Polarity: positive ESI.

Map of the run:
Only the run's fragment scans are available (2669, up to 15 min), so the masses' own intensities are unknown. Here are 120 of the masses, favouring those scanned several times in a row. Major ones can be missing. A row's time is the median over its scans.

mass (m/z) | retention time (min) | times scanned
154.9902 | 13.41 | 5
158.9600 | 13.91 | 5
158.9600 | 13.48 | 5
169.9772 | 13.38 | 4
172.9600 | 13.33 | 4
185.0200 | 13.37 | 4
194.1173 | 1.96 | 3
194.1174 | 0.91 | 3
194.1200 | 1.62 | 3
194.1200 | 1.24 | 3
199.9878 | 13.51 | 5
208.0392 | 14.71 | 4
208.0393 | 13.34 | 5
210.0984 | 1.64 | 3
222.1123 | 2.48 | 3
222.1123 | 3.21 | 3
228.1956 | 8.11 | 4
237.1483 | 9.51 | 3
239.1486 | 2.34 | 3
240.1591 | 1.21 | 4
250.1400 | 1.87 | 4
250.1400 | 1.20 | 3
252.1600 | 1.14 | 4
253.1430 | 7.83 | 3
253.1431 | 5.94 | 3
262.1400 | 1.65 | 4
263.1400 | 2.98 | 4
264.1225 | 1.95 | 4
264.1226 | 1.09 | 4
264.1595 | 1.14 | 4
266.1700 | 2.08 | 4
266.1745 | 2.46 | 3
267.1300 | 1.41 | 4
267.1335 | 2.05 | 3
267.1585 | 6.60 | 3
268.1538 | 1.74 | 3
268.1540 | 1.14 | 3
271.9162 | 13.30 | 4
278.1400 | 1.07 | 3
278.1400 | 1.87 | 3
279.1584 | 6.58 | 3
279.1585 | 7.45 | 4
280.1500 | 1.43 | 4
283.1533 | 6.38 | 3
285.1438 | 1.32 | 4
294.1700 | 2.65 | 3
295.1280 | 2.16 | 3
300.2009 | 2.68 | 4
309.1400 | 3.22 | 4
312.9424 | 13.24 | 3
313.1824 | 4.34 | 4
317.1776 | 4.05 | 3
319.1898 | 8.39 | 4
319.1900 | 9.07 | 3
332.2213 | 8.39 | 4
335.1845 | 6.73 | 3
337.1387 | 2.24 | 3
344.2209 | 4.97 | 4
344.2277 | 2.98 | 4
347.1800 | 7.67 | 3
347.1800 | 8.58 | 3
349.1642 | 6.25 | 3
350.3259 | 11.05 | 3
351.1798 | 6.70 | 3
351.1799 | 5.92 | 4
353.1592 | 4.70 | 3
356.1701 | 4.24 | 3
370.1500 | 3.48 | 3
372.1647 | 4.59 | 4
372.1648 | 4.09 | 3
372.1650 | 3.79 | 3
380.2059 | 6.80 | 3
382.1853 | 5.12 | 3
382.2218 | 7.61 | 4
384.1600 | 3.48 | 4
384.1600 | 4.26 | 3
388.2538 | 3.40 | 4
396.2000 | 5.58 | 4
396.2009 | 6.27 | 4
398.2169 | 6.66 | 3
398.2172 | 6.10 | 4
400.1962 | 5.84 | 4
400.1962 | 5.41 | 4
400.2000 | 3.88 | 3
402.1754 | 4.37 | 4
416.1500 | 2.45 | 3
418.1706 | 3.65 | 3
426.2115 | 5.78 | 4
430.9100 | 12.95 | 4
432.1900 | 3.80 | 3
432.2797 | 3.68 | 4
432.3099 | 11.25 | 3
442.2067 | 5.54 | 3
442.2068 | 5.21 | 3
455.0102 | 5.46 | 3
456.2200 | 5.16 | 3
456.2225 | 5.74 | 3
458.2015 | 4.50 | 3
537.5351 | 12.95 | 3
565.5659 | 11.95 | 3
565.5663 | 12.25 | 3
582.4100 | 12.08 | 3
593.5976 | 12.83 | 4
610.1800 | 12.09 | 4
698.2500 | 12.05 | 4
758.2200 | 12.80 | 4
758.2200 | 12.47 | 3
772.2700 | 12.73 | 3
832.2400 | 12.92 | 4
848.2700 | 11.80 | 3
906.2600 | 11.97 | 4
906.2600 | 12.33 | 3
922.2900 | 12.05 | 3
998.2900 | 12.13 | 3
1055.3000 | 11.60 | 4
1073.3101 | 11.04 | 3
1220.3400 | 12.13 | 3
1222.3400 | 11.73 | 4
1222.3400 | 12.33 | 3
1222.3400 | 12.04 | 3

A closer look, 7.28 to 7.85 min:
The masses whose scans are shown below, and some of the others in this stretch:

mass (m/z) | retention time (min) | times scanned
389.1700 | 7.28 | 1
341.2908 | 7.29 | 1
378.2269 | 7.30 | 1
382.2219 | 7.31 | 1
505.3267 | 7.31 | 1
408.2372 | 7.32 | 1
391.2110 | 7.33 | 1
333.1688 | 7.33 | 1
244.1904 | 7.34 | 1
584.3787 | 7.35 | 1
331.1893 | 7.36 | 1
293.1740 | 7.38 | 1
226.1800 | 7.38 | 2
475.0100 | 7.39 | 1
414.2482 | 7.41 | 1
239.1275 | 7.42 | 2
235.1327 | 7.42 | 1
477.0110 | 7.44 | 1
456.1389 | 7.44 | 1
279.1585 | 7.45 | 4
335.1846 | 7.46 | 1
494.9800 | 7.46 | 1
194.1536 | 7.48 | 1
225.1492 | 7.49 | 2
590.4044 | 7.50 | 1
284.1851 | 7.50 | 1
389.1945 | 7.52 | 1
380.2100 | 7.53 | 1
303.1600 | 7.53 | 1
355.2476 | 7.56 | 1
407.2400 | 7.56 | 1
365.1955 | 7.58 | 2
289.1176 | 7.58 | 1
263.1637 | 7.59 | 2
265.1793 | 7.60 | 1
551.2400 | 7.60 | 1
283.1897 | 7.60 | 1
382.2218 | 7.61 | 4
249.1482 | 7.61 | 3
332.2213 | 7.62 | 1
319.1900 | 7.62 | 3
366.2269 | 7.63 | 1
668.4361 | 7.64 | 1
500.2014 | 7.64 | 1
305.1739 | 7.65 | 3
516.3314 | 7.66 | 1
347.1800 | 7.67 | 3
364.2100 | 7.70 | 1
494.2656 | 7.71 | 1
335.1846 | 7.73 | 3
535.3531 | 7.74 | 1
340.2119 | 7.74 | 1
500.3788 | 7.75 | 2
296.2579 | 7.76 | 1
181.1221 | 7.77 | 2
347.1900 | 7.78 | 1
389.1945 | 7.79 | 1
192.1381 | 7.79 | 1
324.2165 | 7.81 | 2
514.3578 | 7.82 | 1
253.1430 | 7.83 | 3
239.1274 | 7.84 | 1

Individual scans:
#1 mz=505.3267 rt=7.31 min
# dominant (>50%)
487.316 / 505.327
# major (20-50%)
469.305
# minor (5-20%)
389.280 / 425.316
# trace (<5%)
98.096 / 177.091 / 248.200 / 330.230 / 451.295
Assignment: Ion formula C28H45N2O6+; adduct and structure open.
Assigned peaks: 389.280: C23H37N2O3+ (C5H8O3 lost); 425.316: C27H41N2O2+ (CH4O4 lost); 469.305: C28H41N2O4+ (2 H2O lost); 487.316: C28H43N2O5+ (H2O lost); 505.327: precursor

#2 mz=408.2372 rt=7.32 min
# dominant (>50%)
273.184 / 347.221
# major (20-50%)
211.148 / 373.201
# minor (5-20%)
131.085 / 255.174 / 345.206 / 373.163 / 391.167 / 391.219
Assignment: Likely formula C22H30O6 ([M+NH4]+, ion C22H34NO6+).
Assigned peaks: 131.085: C10H11+; 211.148: C16H19+ (C6H15NO6 lost); 255.174: C18H23O+ (C4H11NO5 lost); 273.184: C18H25O2+ (C4H9NO4 lost); 345.206: C21H29O4+ (CH5NO2 lost); 347.221: C21H31O4+ (CH3NO2 lost); 373.201: C22H29O5+ (H2O + NH3 lost)

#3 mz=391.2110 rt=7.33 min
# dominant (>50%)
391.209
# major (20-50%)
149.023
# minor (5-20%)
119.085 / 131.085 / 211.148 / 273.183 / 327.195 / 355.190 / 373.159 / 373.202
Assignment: Appears at about the same time as scan 2, and the two masses fit one molecule, C22H30O6, as [M+NH4]+ there and [M+H]+ here. So this ion is probably C22H31O6+.
Assigned peaks: 119.085: C9H11+; 131.085: C10H11+; 149.023: C8H5O3+; 211.148: C16H19+ (C6H12O6 lost); 327.195: C21H27O3+ (CH2O2 + H2O lost); 355.190: C22H27O4+ (2 H2O lost); 373.202: C22H29O5+ (H2O lost); 391.209: precursor

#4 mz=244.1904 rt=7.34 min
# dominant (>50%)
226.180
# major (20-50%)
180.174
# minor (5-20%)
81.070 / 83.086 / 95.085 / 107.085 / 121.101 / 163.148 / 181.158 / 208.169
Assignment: Likely formula C13H25NO3 ([M+H]+, ion C13H26NO3+).
Candidates for C13H25NO3 [M+H]+, with the chance of each: 13-amino-13-oxotridecanoic acid, NC(=O)CCCCCCCCCCCC(=O)O (in silico), p=0.21; not listed, p=0.79
Assigned peaks: 81.070: C6H9+ (C7H17NO3 lost); 83.086: C6H11+ (C7H15NO3 lost); 95.085: C7H11+ (C6H15NO3 lost); 107.085: C8H11+; 163.148: C12H19+; 180.174: C12H22N+ (CH2O2 + H2O lost); 181.158: C12H21O+ (CH5NO2 lost); 208.169: C13H22NO+ (2 H2O lost); 226.180: C13H24NO2+ (H2O lost)

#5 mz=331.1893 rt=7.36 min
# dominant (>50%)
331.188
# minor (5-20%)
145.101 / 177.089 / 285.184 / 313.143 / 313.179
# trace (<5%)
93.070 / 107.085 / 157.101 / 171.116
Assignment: Ion formula C20H27O4+; adduct and structure open.
Assigned peaks: 93.070: C7H9+; 107.085: C8H11+; 157.101: C12H13+ (C8H14O4 lost); 171.116: C13H15+ (C7H12O4 lost); 285.184: C19H25O2+ (CH2O2 lost); 313.179: C20H25O3+ (H2O lost); 331.188: precursor

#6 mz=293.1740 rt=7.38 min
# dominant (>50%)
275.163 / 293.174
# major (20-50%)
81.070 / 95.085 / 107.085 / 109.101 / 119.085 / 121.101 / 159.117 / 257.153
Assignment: Formula C17H24O4 ([M+H]+), rings plus double bonds: 6. No structure assigned.
Assigned peaks: 81.070: C6H9+; 95.085: C7H11+ (C10H14O4 lost); 107.085: C8H11+ (C9H14O4 lost); 109.101: C8H13+ (C9H12O4 lost); 119.085: C9H11+ (C8H14O4 lost); 159.117: C12H15+ (C5H10O4 lost); 257.153: C17H21O2+ (2 H2O lost); 275.163: C17H23O3+ (H2O lost); 293.174: precursor

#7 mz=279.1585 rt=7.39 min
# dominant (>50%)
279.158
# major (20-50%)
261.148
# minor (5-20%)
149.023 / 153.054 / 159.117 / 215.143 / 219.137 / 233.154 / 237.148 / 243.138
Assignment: Ion formula C16H23O4+; adduct and structure open.
Assigned peaks: 149.023: C8H5O3+ (C8H18O lost); 153.054: C8H9O3+ (C8H14O lost); 159.117: C12H15+ (C4H8O4 lost); 215.143: C15H19O+ (CH2O2 + H2O lost); 219.137: C14H19O2+ (C2H4O2 lost); 233.154: C15H21O2+ (CH2O2 lost); 237.148: C14H21O3+ (C2H2O lost); 243.138: C16H19O2+ (2 H2O lost); 261.148: C16H21O3+ (H2O lost); 279.158: precursor

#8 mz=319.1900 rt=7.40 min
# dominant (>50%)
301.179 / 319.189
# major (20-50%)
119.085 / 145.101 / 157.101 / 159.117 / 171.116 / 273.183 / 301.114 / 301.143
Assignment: Ion formula C19H27O4+; adduct and structure open.
Assigned peaks: 119.085: C9H11+; 157.101: C12H13+ (C7H14O4 lost); 159.117: C12H15+ (C7H12O4 lost); 171.116: C13H15+ (C6H12O4 lost); 273.183: C18H25O2+ (CH2O2 lost); 301.179: C19H25O3+ (H2O lost); 319.189: precursor

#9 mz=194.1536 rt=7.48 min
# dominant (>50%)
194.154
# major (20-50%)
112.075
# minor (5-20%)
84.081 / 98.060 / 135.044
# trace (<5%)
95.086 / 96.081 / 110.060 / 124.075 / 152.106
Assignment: Ion formula C12H20NO+; adduct and structure open.
Assigned peaks: 84.081: C5H10N+ (C7H10O lost); 96.081: C6H10N+ (C6H10O lost); 98.060: C5H8NO+ (C7H12 lost); 110.060: C6H8NO+ (C6H12 lost); 112.075: C6H10NO+ (C6H10 lost); 124.075: C7H10NO+ (C5H10 lost); 194.154: precursor

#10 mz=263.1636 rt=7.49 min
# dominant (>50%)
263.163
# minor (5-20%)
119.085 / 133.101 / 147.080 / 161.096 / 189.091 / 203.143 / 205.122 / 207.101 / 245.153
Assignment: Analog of parthenolide (C=C1C(=O)OC2C1CCC(C)=CCCC1(C)OC21); mass difference +14.0157, +CH2. Formula C16H22O3, [M+H]+. Probably one more CH2 (methylated form or homolog); the site is not known. The formula is firmer than the structure.
Assigned peaks: 119.085: C9H11+ (C7H12O3 lost); 147.080: C10H11O+ (C6H12O2 lost); 161.096: C11H13O+ (C5H10O2 lost); 189.091: C12H13O2+ (C4H10O lost); 203.143: C14H19O+ (C2H4O2 lost); 205.122: C13H17O2+ (C3H6O lost); 245.153: C16H21O2+ (H2O lost); 263.163: precursor

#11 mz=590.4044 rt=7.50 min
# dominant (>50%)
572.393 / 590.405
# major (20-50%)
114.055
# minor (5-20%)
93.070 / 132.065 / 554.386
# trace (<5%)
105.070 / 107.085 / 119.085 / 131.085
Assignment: Ion formula C34H56NO7+; adduct and structure open.
Assigned peaks: 93.070: C7H9+; 105.070: C8H9+; 107.085: C8H11+; 114.055: C5H8NO2+; 119.085: C9H11+; 131.085: C10H11+; 132.065: C5H10NO3+; 572.393: C34H54NO6+ (H2O lost); 590.405: precursor

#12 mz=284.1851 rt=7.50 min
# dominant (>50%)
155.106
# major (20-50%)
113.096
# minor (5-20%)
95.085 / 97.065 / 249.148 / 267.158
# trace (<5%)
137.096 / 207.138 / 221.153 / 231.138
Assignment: Ion formula C15H26NO4+; adduct and structure open.
Assigned peaks: 95.085: C7H11+ (C8H15NO4 lost); 97.065: C6H9O+ (C9H17NO3 lost); 113.096: C7H13O+ (C8H13NO3 lost); 155.106: C9H15O2+ (C6H11NO2 lost); 249.148: C15H21O3+ (H2O + NH3 lost); 267.158: C15H23O4+ (NH3 lost)

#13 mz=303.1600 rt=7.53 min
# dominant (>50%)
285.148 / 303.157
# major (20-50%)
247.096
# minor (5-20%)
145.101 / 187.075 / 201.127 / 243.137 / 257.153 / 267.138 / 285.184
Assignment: Ion formula C18H23O4+; adduct and structure open.
Assigned peaks: 187.075: C12H11O2+ (C6H12O2 lost); 201.127: C14H17O+ (C4H6O3 lost); 243.137: C16H19O2+ (C2H4O2 lost); 247.096: C14H15O4+ (C4H8 lost); 257.153: C17H21O2+ (CH2O2 lost); 267.138: C18H19O2+ (2 H2O lost); 285.148: C18H21O3+ (H2O lost); 303.157: precursor

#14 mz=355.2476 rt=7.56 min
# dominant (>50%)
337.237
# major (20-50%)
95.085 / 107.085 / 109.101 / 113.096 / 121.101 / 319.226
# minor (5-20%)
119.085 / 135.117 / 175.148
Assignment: Ion formula C20H35O5+; adduct and structure open.
Assigned peaks: 95.085: C7H11+; 107.085: C8H11+; 109.101: C8H13+; 113.096: C7H13O+; 119.085: C9H11+; 135.117: C10H15+; 175.148: C13H19+ (C7H16O5 lost); 319.226: C20H31O3+ (2 H2O lost); 337.237: C20H33O4+ (H2O lost)

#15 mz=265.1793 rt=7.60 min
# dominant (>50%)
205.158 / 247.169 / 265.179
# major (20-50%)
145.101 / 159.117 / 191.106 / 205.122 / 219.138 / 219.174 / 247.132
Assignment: Ion formula C16H25O3+; adduct and structure open.
Assigned peaks: 159.117: C12H15+ (C4H10O3 lost); 191.106: C12H15O2+ (C4H10O lost); 205.122: C13H17O2+ (C3H8O lost); 205.158: C14H21O+ (C2H4O2 lost); 219.138: C14H19O2+ (C2H6O lost); 219.174: C15H23O+ (CH2O2 lost); 247.169: C16H23O2+ (H2O lost); 265.179: precursor

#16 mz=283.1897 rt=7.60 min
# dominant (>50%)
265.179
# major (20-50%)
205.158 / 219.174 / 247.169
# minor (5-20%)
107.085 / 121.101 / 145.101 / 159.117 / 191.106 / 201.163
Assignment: Likely formula C16H26O4 ([M+H]+, ion C16H27O4+).
Assigned peaks: 107.085: C8H11+ (C8H16O4 lost); 201.163: C15H21+; 205.158: C14H21O+ (C2H6O3 lost); 219.174: C15H23O+ (CH2O2 + H2O lost); 247.169: C16H23O2+ (2 H2O lost); 265.179: C16H25O3+ (H2O lost)

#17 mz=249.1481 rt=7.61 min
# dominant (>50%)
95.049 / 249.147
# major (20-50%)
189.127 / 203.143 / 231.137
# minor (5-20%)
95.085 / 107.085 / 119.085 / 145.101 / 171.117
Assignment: Ion formula C15H21O3+; adduct and structure open.
Assigned peaks: 95.049: C6H7O+ (C9H14O2 lost); 95.085: C7H11+ (C8H10O3 lost); 107.085: C8H11+ (C7H10O3 lost); 119.085: C9H11+ (C6H10O3 lost); 171.117: C13H15+ (C2H6O3 lost); 189.127: C13H17O+ (C2H4O2 lost); 203.143: C14H19O+ (CH2O2 lost); 231.137: C15H19O2+ (H2O lost); 249.147: precursor

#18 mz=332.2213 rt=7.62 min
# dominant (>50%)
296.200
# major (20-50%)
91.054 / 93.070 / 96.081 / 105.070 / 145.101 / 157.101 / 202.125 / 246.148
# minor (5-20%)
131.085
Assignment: Ion formula C20H30NO3+; adduct and structure open.
Assigned peaks: 91.054: C7H7+; 93.070: C7H9+; 96.081: C6H10N+; 105.070: C8H9+; 131.085: C10H11+; 157.101: C12H13+ (C8H17NO3 lost); 246.148: C15H20NO2+ (C5H10O lost); 296.200: C20H26NO+ (2 H2O lost)

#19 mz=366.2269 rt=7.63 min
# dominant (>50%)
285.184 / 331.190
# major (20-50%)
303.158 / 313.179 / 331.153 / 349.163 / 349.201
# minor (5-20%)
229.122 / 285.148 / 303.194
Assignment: Likely formula C20H28O5 ([M+NH4]+, ion C20H32NO5+).
Assigned peaks: 285.148: C18H21O3+; 285.184: C19H25O2+; 303.158: C18H23O4+; 303.194: C19H27O3+ (CH5NO2 lost); 313.179: C20H25O3+ (2 H2O + NH3 lost); 331.190: C20H27O4+ (H2O + NH3 lost); 349.201: C20H29O5+ (NH3 lost)

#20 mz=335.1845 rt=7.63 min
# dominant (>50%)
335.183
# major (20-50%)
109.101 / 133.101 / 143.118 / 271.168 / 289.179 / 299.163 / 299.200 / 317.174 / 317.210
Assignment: Losses from the precursor: H2O to 317.174, 2 H2O to 299.163, CH2O2 to 289.179, CH2O2 + H2O to 271.168. Low-mass fragments fit 143.118 C7H15N2O+, 109.101 C8H13+.

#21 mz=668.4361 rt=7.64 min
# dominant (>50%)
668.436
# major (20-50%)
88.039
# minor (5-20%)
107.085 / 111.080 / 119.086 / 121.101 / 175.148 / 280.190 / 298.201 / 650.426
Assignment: Ion formula C36H62NO10+; adduct and structure open.
Assigned peaks: 88.039: C3H6NO2+; 107.085: C8H11+; 111.080: C7H11O+; 119.086: C9H11+; 175.148: C13H19+; 280.190: C16H26NO3+; 298.201: C16H28NO4+; 650.426: C36H60NO9+ (H2O lost); 668.436: precursor

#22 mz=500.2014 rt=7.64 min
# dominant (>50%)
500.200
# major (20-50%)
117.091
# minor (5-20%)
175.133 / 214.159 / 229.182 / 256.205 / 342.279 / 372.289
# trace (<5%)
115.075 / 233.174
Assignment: Candidate ion formulas, none certain: C25H30N3O8+, score 0.15. Low-mass fragments fit 117.091 C6H13O2+, 115.075 C6H11O2+.

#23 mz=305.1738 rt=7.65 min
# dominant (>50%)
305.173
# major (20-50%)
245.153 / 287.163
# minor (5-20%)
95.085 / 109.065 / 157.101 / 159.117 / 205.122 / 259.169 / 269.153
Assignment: Level 3: related to the [M+H]+ ion of parthenolide, C=C1C(=O)OC2C1CCC(C)=CCCC1(C)OC21, with +C3H4O (+56.0262 Da). Formula C18H24O4, [M+H]+. The formula is firmer than the structure.
Assigned peaks: 95.085: C7H11+; 109.065: C7H9O+ (C11H16O3 lost); 157.101: C12H13+ (C6H12O4 lost); 159.117: C12H15+ (C6H10O4 lost); 245.153: C16H21O2+ (C2H4O2 lost); 259.169: C17H23O2+ (CH2O2 lost); 269.153: C18H21O2+ (2 H2O lost); 287.163: C18H23O3+ (H2O lost); 305.173: precursor

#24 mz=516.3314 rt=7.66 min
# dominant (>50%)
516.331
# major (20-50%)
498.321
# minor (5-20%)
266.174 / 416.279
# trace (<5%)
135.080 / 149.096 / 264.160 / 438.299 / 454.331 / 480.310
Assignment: Ion formula C30H46NO6+; adduct and structure open.
Assigned peaks: 135.080: C9H11O+; 149.096: C10H13O+; 264.160: C15H22NO3+; 266.174: C15H24NO3+; 416.279: C25H38NO4+ (C5H8O2 lost); 438.299: C28H40NO3+ (C2H6O3 lost); 454.331: C29H44NO3+ (CH2O3 lost); 480.310: C30H42NO4+ (2 H2O lost); 498.321: C30H44NO5+ (H2O lost); 516.331: precursor

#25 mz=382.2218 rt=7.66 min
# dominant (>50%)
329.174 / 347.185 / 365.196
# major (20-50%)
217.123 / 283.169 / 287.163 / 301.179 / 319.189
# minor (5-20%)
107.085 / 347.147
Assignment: Likely formula C20H28O6 ([M+NH4]+, ion C20H32NO6+).
Assigned peaks: 107.085: C8H11+; 217.123: C14H17O2+ (C6H15NO4 lost); 283.169: C19H23O2+; 287.163: C18H23O3+; 301.179: C19H25O3+; 319.189: C19H27O4+ (CH5NO2 lost); 329.174: C20H25O4+ (2 H2O + NH3 lost); 347.185: C20H27O5+ (H2O + NH3 lost); 365.196: C20H29O6+ (NH3 lost)

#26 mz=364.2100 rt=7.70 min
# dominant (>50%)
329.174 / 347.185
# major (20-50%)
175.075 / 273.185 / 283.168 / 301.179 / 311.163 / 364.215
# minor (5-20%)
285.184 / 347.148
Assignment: Likely formula C20H26O5 ([M+NH4]+, ion C20H30NO5+).
Assigned peaks: 175.075: C11H11O2+ (C9H19NO3 lost); 273.185: C18H25O2+ (C2H5NO3 lost); 283.168: C19H23O2+; 285.184: C19H25O2+ (CH5NO3 lost); 301.179: C19H25O3+ (CH5NO2 lost); 311.163: C20H23O3+ (2 H2O + NH3 lost); 329.174: C20H25O4+ (H2O + NH3 lost); 347.185: C20H27O5+ (NH3 lost); 364.215: precursor

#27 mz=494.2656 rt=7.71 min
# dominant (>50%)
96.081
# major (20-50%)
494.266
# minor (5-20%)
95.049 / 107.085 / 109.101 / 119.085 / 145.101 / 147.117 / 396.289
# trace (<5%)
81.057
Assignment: Candidate ion formulas, none certain: C26H41NO6P+, score 0.83. Top candidate: [M+H]+ of C26H40NO6P. Assuming C26H41NO6P+: assigned product ions: 396.289 C26H38NO2+, 147.117 C11H15+, 119.085 C9H11+, 109.101 C8H13+, 107.085 C8H11+, 96.081 C6H10N+, 95.049 C6H7O+. Losses from the precursor: H3PO4 to 396.289.

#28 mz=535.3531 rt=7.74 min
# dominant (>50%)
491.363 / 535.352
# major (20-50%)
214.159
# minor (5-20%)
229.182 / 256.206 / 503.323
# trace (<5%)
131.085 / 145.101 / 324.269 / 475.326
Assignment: Best ion formula, uncertain: C33H47N2O4+.
Assigned peaks: 214.159: C15H20N+; 229.182: C16H23N+•; 256.206: C18H26N+; 324.269: C23H34N+; 491.363: C32H47N2O2+ (CO2 lost); 535.352: precursor

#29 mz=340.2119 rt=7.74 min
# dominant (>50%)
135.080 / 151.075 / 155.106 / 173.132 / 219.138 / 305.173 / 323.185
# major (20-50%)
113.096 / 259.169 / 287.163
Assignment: Likely formula C18H26O5 ([M+NH4]+, ion C18H30NO5+).
Assigned peaks: 113.096: C7H13O+; 135.080: C9H11O+; 151.075: C9H11O2+ (C9H19NO3 lost); 155.106: C9H15O2+ (C9H15NO3 lost); 173.132: C13H17+ (C5H13NO5 lost); 219.138: C14H19O2+ (C4H11NO3 lost); 259.169: C17H23O2+; 287.163: C18H23O3+ (2 H2O + NH3 lost); 305.173: C18H25O4+ (H2O + NH3 lost); 323.185: C18H27O5+ (NH3 lost)

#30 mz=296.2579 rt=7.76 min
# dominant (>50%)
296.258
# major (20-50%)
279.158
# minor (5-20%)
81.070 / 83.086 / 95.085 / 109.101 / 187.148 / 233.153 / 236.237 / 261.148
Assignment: Losses from the precursor: C2H4O2 to 236.237. Low-mass fragments fit 109.101 C8H13+, 95.085 C7H11+, 83.086 C6H11+, 81.070 C6H9+.

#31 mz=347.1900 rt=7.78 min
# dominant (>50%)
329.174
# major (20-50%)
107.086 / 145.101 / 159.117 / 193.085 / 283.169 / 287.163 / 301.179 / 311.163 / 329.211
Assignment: Reads as calcium adduct ion (CaC16H34NO2Cl+).

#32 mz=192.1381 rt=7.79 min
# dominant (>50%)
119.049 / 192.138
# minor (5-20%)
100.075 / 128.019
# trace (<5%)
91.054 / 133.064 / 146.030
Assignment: Ion formula C12H18NO+; adduct and structure open.
Assigned peaks: 100.075: C5H10NO+ (C7H8 lost); 119.049: C8H7O+ (C4H11N lost); 192.138: precursor

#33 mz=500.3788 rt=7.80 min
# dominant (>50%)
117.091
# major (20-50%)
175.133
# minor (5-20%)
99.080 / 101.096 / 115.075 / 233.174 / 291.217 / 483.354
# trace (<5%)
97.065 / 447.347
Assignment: Likely PPG (8), CC(O)COC(C)COC(C)COC(C)COC(C)COC(C)COC(C)COC(C)CO (C24H50O9, [M+NH4]+).
Candidates for C24H50O9 [M+NH4]+, with the chance of each: PPG (8), CC(O)COC(C)COC(C)COC(C)COC(C)COC(C)COC(C)COC(C)CO, p=0.76; OCCCOCCCOCCCOCCCOCCCOCCCOCCCOCCCO, p=0.05; CC(O)COC(C)COC(C)COC(C)COCC(C)OCC(C)OCC(C)OCC(C)O, p=0.04; not listed, p=0.15
Assigned peaks: 99.080: C6H11O+; 101.096: C6H13O+; 115.075: C6H11O2+; 117.091: C6H13O2+; 175.133: C9H19O3+; 233.174: C12H25O4+; 483.354: C24H51O9+ (NH3 lost)

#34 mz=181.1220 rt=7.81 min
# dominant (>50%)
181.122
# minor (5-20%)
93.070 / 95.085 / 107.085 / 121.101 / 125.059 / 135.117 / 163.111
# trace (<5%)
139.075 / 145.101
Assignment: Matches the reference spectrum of Dihydroactinidiolide. Formula C11H16O2, ion [M+H]+, structure CC1(C)CCCC2(C)OC(=O)C=C12.
Assigned peaks: 93.070: C7H9+ (C4H8O2 lost); 95.085: C7H11+ (C4H6O2 lost); 107.085: C8H11+ (C3H6O2 lost); 125.059: C7H9O2+ (C4H8 lost); 135.117: C10H15+ (CH2O2 lost); 139.075: C8H11O2+ (C3H6 lost); 163.111: C11H15O+ (H2O lost); 181.122: precursor

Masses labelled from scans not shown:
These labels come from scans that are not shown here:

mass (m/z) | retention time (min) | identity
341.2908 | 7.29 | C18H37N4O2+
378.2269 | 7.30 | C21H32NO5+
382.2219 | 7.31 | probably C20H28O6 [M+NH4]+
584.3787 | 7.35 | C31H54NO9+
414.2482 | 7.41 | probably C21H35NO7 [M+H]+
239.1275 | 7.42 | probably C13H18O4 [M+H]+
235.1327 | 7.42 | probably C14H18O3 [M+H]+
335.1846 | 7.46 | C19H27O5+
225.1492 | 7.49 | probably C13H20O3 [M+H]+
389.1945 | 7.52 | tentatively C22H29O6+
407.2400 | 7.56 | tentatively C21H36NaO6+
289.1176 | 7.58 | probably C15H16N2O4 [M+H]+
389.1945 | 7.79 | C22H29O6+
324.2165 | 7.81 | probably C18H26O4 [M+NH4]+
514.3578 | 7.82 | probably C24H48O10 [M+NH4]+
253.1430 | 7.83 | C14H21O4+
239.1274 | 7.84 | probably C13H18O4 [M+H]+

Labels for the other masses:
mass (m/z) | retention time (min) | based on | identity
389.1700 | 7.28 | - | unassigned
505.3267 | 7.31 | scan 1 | C28H45N2O6+
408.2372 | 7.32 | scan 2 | probably C22H30O6 [M+NH4]+
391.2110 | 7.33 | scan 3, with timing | probably [M+H]+ of the molecule that gives 408.2372 (C22H30O6)
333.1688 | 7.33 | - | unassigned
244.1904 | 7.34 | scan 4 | probably C13H25NO3 [M+H]+
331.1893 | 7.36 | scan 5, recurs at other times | C20H27O4+ (perhaps background, or a peak's tail)
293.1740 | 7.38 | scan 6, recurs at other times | probably C17H24O4 [M+H]+ (perhaps background, or a peak's tail)
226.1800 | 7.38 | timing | probably [M+H-H2O]+ of the molecule that gives 244.1904 (C13H25NO3)
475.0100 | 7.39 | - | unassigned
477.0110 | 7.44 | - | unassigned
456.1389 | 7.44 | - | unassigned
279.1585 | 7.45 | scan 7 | C16H23O4+
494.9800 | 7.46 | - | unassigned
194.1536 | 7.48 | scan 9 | C12H20NO+
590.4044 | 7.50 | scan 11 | C34H56NO7+
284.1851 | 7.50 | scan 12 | C15H26NO4+
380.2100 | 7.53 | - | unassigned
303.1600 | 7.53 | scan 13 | C18H23O4+
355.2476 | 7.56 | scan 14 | C20H35O5+
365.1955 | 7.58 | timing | probably [M+H]+ of the molecule that gives 382.2218 (C20H28O6)
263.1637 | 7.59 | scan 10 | probably C16H22O3 [M+H]+
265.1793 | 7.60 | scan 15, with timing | probably [M+H-H2O]+ of the molecule that gives 283.1897 (C16H26O4)
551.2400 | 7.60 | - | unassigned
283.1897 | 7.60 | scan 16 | probably C16H26O4 [M+H]+
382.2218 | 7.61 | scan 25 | probably C20H28O6 [M+NH4]+
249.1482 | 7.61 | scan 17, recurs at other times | C15H21O3+ (perhaps background, or a peak's tail)
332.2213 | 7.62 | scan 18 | C20H30NO3+
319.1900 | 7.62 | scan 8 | C19H27O4+
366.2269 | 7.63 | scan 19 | probably C20H28O5 [M+NH4]+
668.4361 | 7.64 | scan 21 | C36H62NO10+
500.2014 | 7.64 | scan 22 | unassigned
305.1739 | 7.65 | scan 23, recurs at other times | probably C18H24O4 [M+H]+ (perhaps background, or a peak's tail)
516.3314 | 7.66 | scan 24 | C30H46NO6+
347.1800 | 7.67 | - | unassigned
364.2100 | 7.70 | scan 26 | probably C20H26O5 [M+NH4]+
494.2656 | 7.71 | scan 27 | unassigned
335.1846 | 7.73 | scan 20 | unassigned
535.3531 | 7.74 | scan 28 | tentatively C33H47N2O4+
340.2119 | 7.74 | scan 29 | probably C18H26O5 [M+NH4]+
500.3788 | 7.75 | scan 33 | likely PPG (8), C24H50O9 [M+NH4]+, usually a lab contaminant
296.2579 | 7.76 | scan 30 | unassigned
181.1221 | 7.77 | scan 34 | putatively Dihydroactinidiolide, C11H16O2 [M+H]+
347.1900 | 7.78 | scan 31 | probably a calcium adduct ion
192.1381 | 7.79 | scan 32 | C12H18NO+

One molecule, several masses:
- At 7.32 min, 2 masses probably come from one molecule, C22H30O6: 408.2372 [M+NH4]+ and 391.2110 [M+H]+.
- At 7.34 min, 2 masses probably come from one molecule, C13H25NO3: 244.1904 [M+H]+ and 226.1800 [M+H-H2O]+.
- At 7.60 min, 2 masses probably come from one molecule, C16H26O4: 283.1897 [M+H]+ and 265.1793 [M+H-H2O]+.
- At 7.61 min, 2 masses probably come from one molecule, C20H28O6: 382.2218 [M+NH4]+ and 365.1955 [M+H]+.